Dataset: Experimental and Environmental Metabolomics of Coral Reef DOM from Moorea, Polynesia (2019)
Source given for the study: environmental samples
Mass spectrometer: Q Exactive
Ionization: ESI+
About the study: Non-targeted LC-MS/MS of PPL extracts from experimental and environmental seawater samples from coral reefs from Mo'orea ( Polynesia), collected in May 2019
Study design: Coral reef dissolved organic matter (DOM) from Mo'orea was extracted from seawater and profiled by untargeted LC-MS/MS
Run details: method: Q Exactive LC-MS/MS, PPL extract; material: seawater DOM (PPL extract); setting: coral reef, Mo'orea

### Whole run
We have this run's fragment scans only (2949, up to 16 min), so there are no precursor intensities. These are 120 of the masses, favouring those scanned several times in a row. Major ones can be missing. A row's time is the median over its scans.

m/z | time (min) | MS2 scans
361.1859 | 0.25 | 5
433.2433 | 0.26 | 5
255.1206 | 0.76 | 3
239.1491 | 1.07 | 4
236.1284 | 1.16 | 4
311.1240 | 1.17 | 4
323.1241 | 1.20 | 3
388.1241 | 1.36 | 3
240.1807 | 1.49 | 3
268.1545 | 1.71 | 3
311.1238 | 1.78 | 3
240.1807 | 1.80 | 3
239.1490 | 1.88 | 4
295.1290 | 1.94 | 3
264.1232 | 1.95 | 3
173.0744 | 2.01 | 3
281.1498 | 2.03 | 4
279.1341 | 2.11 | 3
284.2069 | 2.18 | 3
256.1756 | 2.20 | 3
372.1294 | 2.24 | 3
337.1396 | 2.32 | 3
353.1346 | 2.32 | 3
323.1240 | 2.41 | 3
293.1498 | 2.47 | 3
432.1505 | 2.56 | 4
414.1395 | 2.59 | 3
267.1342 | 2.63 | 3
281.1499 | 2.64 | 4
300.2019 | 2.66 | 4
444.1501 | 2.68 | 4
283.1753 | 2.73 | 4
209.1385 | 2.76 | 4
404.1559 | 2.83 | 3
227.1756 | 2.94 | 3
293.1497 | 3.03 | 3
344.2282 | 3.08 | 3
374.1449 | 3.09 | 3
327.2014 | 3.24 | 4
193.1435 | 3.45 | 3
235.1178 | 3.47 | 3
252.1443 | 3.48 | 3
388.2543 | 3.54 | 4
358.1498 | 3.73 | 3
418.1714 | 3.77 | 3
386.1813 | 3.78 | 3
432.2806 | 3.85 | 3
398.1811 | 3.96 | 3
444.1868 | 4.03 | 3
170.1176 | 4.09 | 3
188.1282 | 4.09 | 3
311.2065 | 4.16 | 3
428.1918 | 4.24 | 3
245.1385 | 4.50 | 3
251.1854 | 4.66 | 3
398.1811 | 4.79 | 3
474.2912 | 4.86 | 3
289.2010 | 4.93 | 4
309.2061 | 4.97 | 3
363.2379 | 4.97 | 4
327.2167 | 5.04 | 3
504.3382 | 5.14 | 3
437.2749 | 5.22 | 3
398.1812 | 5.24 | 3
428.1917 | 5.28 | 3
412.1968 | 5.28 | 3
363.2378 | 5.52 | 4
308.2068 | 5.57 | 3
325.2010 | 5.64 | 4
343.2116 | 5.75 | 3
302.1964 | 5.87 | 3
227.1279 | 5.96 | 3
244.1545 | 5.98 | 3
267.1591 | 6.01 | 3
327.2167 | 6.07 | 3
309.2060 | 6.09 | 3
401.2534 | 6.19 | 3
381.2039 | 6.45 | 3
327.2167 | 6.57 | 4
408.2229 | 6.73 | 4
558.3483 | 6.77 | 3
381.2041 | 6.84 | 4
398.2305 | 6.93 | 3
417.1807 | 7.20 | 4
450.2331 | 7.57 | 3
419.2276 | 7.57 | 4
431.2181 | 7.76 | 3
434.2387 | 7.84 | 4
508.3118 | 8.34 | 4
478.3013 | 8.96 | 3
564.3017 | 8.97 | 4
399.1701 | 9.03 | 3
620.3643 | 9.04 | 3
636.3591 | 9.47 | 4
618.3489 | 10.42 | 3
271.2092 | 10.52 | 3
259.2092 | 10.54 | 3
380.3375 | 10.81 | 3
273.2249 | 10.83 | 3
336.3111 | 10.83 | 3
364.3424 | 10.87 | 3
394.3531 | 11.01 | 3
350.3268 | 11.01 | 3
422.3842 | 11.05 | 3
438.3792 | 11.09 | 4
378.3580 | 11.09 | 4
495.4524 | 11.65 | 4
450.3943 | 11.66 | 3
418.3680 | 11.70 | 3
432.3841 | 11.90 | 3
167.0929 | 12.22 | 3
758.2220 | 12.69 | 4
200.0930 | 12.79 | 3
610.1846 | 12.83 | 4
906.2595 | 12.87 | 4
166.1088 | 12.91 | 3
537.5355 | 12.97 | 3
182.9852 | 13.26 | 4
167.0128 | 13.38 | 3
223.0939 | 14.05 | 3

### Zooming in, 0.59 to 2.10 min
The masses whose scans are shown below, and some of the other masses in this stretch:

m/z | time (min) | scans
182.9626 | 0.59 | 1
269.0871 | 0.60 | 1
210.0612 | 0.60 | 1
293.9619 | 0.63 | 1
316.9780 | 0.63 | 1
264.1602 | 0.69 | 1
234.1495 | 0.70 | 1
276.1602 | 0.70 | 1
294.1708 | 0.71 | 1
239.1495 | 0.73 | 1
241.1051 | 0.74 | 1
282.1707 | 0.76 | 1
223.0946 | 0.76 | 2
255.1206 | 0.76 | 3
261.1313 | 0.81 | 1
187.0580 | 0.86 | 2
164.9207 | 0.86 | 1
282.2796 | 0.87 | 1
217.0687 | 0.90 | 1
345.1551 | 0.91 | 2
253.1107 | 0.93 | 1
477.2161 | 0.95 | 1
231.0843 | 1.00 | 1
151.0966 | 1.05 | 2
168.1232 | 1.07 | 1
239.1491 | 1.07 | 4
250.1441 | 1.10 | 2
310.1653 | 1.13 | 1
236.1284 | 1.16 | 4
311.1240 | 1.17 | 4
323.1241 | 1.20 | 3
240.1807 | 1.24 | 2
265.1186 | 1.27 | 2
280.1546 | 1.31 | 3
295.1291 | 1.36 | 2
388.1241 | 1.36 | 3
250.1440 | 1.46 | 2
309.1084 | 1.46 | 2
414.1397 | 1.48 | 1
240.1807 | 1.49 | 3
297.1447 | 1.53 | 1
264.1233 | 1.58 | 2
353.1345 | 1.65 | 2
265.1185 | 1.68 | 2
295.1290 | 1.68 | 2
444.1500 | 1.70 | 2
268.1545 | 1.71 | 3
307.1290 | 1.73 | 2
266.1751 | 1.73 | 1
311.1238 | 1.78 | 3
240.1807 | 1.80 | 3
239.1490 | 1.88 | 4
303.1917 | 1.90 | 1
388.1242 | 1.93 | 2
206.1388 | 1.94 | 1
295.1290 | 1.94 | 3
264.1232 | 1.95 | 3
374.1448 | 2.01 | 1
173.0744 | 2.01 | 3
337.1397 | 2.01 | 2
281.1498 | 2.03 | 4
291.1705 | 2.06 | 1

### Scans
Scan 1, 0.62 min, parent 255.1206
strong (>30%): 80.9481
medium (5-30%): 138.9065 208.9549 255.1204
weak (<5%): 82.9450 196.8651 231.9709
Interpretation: The ion is C11H20NaO5+. This ion alone may not settle the call. Some main peaks are unassigned, so the spectrum may be mixed.

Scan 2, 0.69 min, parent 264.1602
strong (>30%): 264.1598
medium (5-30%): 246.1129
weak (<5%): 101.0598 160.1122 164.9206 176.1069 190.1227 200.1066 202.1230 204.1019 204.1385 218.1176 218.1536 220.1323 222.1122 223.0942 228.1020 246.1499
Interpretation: Neutral losses: H2O to 246.1499, C3H6 to 222.1122, C2H6O to 218.1176, C2H4O2 to 204.1385. Assigned ions: 246.1499 C15H20NO2+, 218.1176 C13H16NO2+. The ion is C15H22NO3+.

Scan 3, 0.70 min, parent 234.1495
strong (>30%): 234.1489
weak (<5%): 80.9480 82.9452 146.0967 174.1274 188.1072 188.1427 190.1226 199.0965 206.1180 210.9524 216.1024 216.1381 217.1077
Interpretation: Neutral losses: H2O to 216.1381, C2H4 to 206.1180, C2H6O to 188.1072, C2H4O2 to 174.1274. The ion is C14H20NO2+. This scan alone may not settle the call.

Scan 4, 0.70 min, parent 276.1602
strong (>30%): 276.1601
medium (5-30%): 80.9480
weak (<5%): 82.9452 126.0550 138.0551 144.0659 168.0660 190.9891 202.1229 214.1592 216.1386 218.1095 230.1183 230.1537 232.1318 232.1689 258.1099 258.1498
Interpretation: Neutral losses: H2O to 258.1498, CH2O2 to 230.1537, C2H6O to 230.1183, C2H4O2 to 216.1386. Fragment formulas: 258.1498 C16H20NO2+, 138.0551 C7H8NO2+. Ion formula probably C16H22NO3+.
Ranked candidates for C16H21NO3 [M+H]+: O=C1CC2=C(CCCN3CCC4=CCC(O)CC423)CO1, p=0.13; Annotinine, CC1CC23C4CCCN2CC2OC2C13C1CC4OC1=O, p=0.08; Annotine, CC12CC34C5CCCN3CC=CC4(O)C1CC5OC2=O, p=0.06; not listed, p=0.73

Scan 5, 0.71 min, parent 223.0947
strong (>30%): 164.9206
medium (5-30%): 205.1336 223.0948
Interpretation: The ion is C10H16NaO4+. This ion alone may not settle the call. Some main peaks are unassigned, so the spectrum may be mixed.

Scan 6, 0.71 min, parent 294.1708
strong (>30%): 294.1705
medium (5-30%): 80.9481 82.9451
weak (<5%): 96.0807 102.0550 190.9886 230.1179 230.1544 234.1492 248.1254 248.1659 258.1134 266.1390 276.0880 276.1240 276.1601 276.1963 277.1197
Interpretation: Neutral losses: H2O to 276.1601, CH2O2 to 248.1659, C2H4O2 to 234.1492. Ion formula probably C16H24NO4+. This scan alone may not settle the call.

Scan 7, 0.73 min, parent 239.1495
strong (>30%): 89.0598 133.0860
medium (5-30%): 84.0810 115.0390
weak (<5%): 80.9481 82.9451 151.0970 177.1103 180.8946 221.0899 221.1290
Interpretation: Low-mass fragments fit 133.0860 C6H13O3+, 89.0598 C4H9O2+, 84.0810 C5H10N+.

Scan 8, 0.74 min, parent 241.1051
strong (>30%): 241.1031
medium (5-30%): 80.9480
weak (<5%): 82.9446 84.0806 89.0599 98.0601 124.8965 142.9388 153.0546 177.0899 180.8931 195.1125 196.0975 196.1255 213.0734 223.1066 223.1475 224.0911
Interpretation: Neutral losses: C2H4 to 213.0734, CH2O2 + H2O to 177.0899. Low-mass fragments fit 153.0546 C8H9O3+, 98.0601 C5H8NO+, 89.0599 C4H9O2+, 84.0806 C5H10N+.

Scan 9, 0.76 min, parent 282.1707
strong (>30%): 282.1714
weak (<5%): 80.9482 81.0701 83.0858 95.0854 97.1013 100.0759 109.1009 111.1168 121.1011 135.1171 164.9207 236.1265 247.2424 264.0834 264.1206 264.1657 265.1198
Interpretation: Ion formula probably C15H24NO4+. This scan alone may not settle the call.

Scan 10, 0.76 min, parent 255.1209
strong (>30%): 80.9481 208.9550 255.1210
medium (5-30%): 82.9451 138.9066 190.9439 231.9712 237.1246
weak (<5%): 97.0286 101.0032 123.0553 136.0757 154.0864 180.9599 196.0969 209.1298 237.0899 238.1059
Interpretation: Ion formula probably C11H20NaO5+. This ion alone may not settle the call.

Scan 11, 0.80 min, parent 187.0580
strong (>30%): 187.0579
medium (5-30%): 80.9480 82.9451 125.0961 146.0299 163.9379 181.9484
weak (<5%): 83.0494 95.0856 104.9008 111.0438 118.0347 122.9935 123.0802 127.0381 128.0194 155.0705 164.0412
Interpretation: Neutral losses: C2H4O2 to 127.0381. Ion formula probably C6H12NaO5+. This scan alone may not settle the call.

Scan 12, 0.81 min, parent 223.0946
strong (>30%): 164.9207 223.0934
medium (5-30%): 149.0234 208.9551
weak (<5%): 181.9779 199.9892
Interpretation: The ion is C10H16NaO4+. This ion alone may not settle the call. Some main peaks are unassigned, so the spectrum may be mixed.

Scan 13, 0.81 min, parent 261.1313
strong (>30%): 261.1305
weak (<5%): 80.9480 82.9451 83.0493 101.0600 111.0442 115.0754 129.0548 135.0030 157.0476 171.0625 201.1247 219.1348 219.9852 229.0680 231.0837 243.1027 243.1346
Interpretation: Ion formula probably C10H22NaO6+. This scan alone may not settle the call.

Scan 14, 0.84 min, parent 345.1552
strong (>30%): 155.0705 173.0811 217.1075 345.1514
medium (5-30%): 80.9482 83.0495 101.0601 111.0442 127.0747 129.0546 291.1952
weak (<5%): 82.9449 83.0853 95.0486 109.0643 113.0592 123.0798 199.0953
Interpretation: Possibly a dimer of the ion at 173.0811. Low-mass fragments fit 173.0811 C8H13O4+, 155.0705 C8H11O3+, 111.0442 C6H7O2+, 101.0601 C5H9O2+, 83.0495 C5H7O+. Candidate ion formulas, none certain: C16H25O8+ 0.45.

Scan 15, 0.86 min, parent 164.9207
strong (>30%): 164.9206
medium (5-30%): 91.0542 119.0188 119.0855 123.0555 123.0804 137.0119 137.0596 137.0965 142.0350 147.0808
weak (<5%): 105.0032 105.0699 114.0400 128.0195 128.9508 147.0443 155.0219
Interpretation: Unassigned.

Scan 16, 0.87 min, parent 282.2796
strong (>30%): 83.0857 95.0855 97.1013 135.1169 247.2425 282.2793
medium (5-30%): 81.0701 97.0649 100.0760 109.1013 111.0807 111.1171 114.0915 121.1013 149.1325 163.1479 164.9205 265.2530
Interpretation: Neutral losses: NH3 to 265.2530, H2O + NH3 to 247.2425. Fragments: 247.2425 C18H31+, 97.1013 C7H13+, 95.0855 C7H11+, 83.0857 C6H11+. A weak lead: FA 18:1 amide, C18H35NO, [M+H]+.

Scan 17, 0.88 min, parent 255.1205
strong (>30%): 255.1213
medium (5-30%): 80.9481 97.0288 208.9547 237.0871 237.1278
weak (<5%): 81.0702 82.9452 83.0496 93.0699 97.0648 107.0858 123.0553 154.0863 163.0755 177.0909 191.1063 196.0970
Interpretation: Likely formula C11H20O5 ([M+Na]+, ion C11H20NaO5+). This ion alone may not settle the call.

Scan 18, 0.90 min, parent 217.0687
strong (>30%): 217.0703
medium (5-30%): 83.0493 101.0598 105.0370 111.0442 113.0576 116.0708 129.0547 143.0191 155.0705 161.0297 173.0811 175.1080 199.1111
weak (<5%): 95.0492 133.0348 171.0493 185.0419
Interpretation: Neutral losses: CH4O to 185.0419. Low-mass fragments fit 101.0598 C5H9O2+.

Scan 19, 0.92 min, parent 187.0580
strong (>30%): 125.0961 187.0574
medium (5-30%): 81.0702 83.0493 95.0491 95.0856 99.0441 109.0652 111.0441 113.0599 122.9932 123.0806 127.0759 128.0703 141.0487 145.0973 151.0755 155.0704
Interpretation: The ion is C6H12NaO5+. This scan alone may not settle the call.

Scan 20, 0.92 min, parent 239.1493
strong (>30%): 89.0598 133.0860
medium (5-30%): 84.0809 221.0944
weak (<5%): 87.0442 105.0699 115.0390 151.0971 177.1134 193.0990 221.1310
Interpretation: Low-mass fragments fit 133.0860 C6H13O3+, 89.0598 C4H9O2+, 84.0809 C5H10N+.

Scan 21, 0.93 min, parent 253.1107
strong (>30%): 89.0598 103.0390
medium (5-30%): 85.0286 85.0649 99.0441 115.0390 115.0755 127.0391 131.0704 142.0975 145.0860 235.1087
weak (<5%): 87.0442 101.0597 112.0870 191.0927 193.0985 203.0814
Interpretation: Low-mass fragments fit 145.0860 C7H13O3+, 131.0704 C6H11O3+, 115.0755 C6H11O2+, 103.0390 C4H7O3+, 89.0598 C4H9O2+. Candidate ion formulas, none certain: C10H21O5S+ 0.09.

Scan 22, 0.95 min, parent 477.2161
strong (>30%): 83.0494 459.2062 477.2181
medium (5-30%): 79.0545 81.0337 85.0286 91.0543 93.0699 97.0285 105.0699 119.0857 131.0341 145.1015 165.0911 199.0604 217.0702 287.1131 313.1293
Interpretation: Neutral losses: H2O to 459.2062. Candidate ion formulas, none certain: C22H39O7P2+ 0.63; C22H37O9S+ 0.11. Top candidate: [M+H]+ of C22H38O7P2. If C22H39O7P2+: assigned product ions: 459.2062 C22H37O6P2+, 97.0285 C5H5O2+, 83.0494 C5H7O+.

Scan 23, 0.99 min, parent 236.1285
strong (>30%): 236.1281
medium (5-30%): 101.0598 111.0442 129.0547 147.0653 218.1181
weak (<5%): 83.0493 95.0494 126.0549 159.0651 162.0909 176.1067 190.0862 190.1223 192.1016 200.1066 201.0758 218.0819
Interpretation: Neutral losses: H2O to 218.1181. Peaks explained: 218.1181 C13H16NO2+, 176.1067 C11H14NO+, 111.0442 C6H7O2+, 101.0598 C5H9O2+. The ion is C13H18NO3+.

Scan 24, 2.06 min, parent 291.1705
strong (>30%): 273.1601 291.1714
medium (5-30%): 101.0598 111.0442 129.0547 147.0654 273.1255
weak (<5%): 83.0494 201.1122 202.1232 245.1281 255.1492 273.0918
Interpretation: Fragment formulas: 273.1601 C16H21N2O2+, 111.0442 C6H7O2+, 101.0598 C5H9O2+. The ion is C16H23N2O3+.
Ranked candidates for C16H22N2O3 [M+H]+: Procaterol, CCC(NC(C)C)C(O)c1ccc(O)c2nc(O)ccc12, p=0.24; not listed, p=0.76

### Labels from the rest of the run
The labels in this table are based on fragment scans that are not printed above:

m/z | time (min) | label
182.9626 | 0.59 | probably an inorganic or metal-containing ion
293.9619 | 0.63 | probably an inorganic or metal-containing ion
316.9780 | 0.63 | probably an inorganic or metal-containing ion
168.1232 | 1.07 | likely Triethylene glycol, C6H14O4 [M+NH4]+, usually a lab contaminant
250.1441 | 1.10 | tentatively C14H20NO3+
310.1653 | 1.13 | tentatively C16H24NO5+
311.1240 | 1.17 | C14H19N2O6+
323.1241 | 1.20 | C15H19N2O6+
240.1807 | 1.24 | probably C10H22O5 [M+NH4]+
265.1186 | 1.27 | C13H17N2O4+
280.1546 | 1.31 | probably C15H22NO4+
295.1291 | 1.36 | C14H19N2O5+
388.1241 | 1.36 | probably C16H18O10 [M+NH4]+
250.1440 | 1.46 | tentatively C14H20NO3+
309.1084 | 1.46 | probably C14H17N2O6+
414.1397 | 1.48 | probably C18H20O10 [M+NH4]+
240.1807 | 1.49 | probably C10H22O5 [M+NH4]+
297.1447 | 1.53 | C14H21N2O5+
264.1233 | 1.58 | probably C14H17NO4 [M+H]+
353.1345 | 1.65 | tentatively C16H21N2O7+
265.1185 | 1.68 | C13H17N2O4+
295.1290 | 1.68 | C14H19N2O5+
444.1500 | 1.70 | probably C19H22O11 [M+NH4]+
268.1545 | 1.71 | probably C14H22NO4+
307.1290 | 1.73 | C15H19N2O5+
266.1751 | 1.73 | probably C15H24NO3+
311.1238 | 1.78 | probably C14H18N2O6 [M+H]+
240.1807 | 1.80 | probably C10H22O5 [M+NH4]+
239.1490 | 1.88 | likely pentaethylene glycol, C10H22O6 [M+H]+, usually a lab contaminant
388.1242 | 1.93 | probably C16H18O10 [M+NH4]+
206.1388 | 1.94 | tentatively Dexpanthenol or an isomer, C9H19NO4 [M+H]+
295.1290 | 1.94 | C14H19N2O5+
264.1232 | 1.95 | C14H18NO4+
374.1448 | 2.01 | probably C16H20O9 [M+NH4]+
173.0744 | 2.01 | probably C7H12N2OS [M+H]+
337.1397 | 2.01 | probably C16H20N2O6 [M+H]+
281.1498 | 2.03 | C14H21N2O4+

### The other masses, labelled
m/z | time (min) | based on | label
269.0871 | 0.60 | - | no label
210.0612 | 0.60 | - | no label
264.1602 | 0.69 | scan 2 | C15H22NO3+
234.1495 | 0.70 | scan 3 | probably C14H20NO2+
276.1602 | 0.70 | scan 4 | tentatively C16H22NO3+
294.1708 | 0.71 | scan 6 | tentatively C16H24NO4+
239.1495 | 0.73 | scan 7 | no label
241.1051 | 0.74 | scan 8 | no label
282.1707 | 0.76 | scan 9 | tentatively C15H24NO4+
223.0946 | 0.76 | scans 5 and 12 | probably C10H16NaO4+ (the spectrum may be mixed)
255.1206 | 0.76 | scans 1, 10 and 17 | probably C11H20O5 [M+Na]+
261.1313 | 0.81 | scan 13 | tentatively C10H22NaO6+
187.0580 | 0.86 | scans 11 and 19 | tentatively C6H12NaO5+
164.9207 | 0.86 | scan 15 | no label
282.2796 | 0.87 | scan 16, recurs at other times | tentatively FA 18:1 amide, C18H35NO [M+H]+, usually a lab contaminant (perhaps background, or a peak's tail)
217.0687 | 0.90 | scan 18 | no label
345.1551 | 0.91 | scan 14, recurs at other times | no label (perhaps background, or a peak's tail)
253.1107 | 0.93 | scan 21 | no label
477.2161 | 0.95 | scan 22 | no label
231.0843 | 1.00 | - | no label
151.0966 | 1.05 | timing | probably [M+H]+ of the molecule that gives 168.1232 (likely Triethylene glycol), usually a lab contaminant
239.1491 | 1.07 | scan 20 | no label
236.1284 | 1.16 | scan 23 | C13H18NO3+
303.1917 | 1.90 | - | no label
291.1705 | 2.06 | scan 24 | C16H23N2O3+

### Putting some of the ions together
- At 1.07 min, 2 masses probably come from one molecule, likely Triethylene glycol (C6H14O4), usually a lab contaminant: 168.1232 [M+NH4]+ and 151.0966 [M+H]+.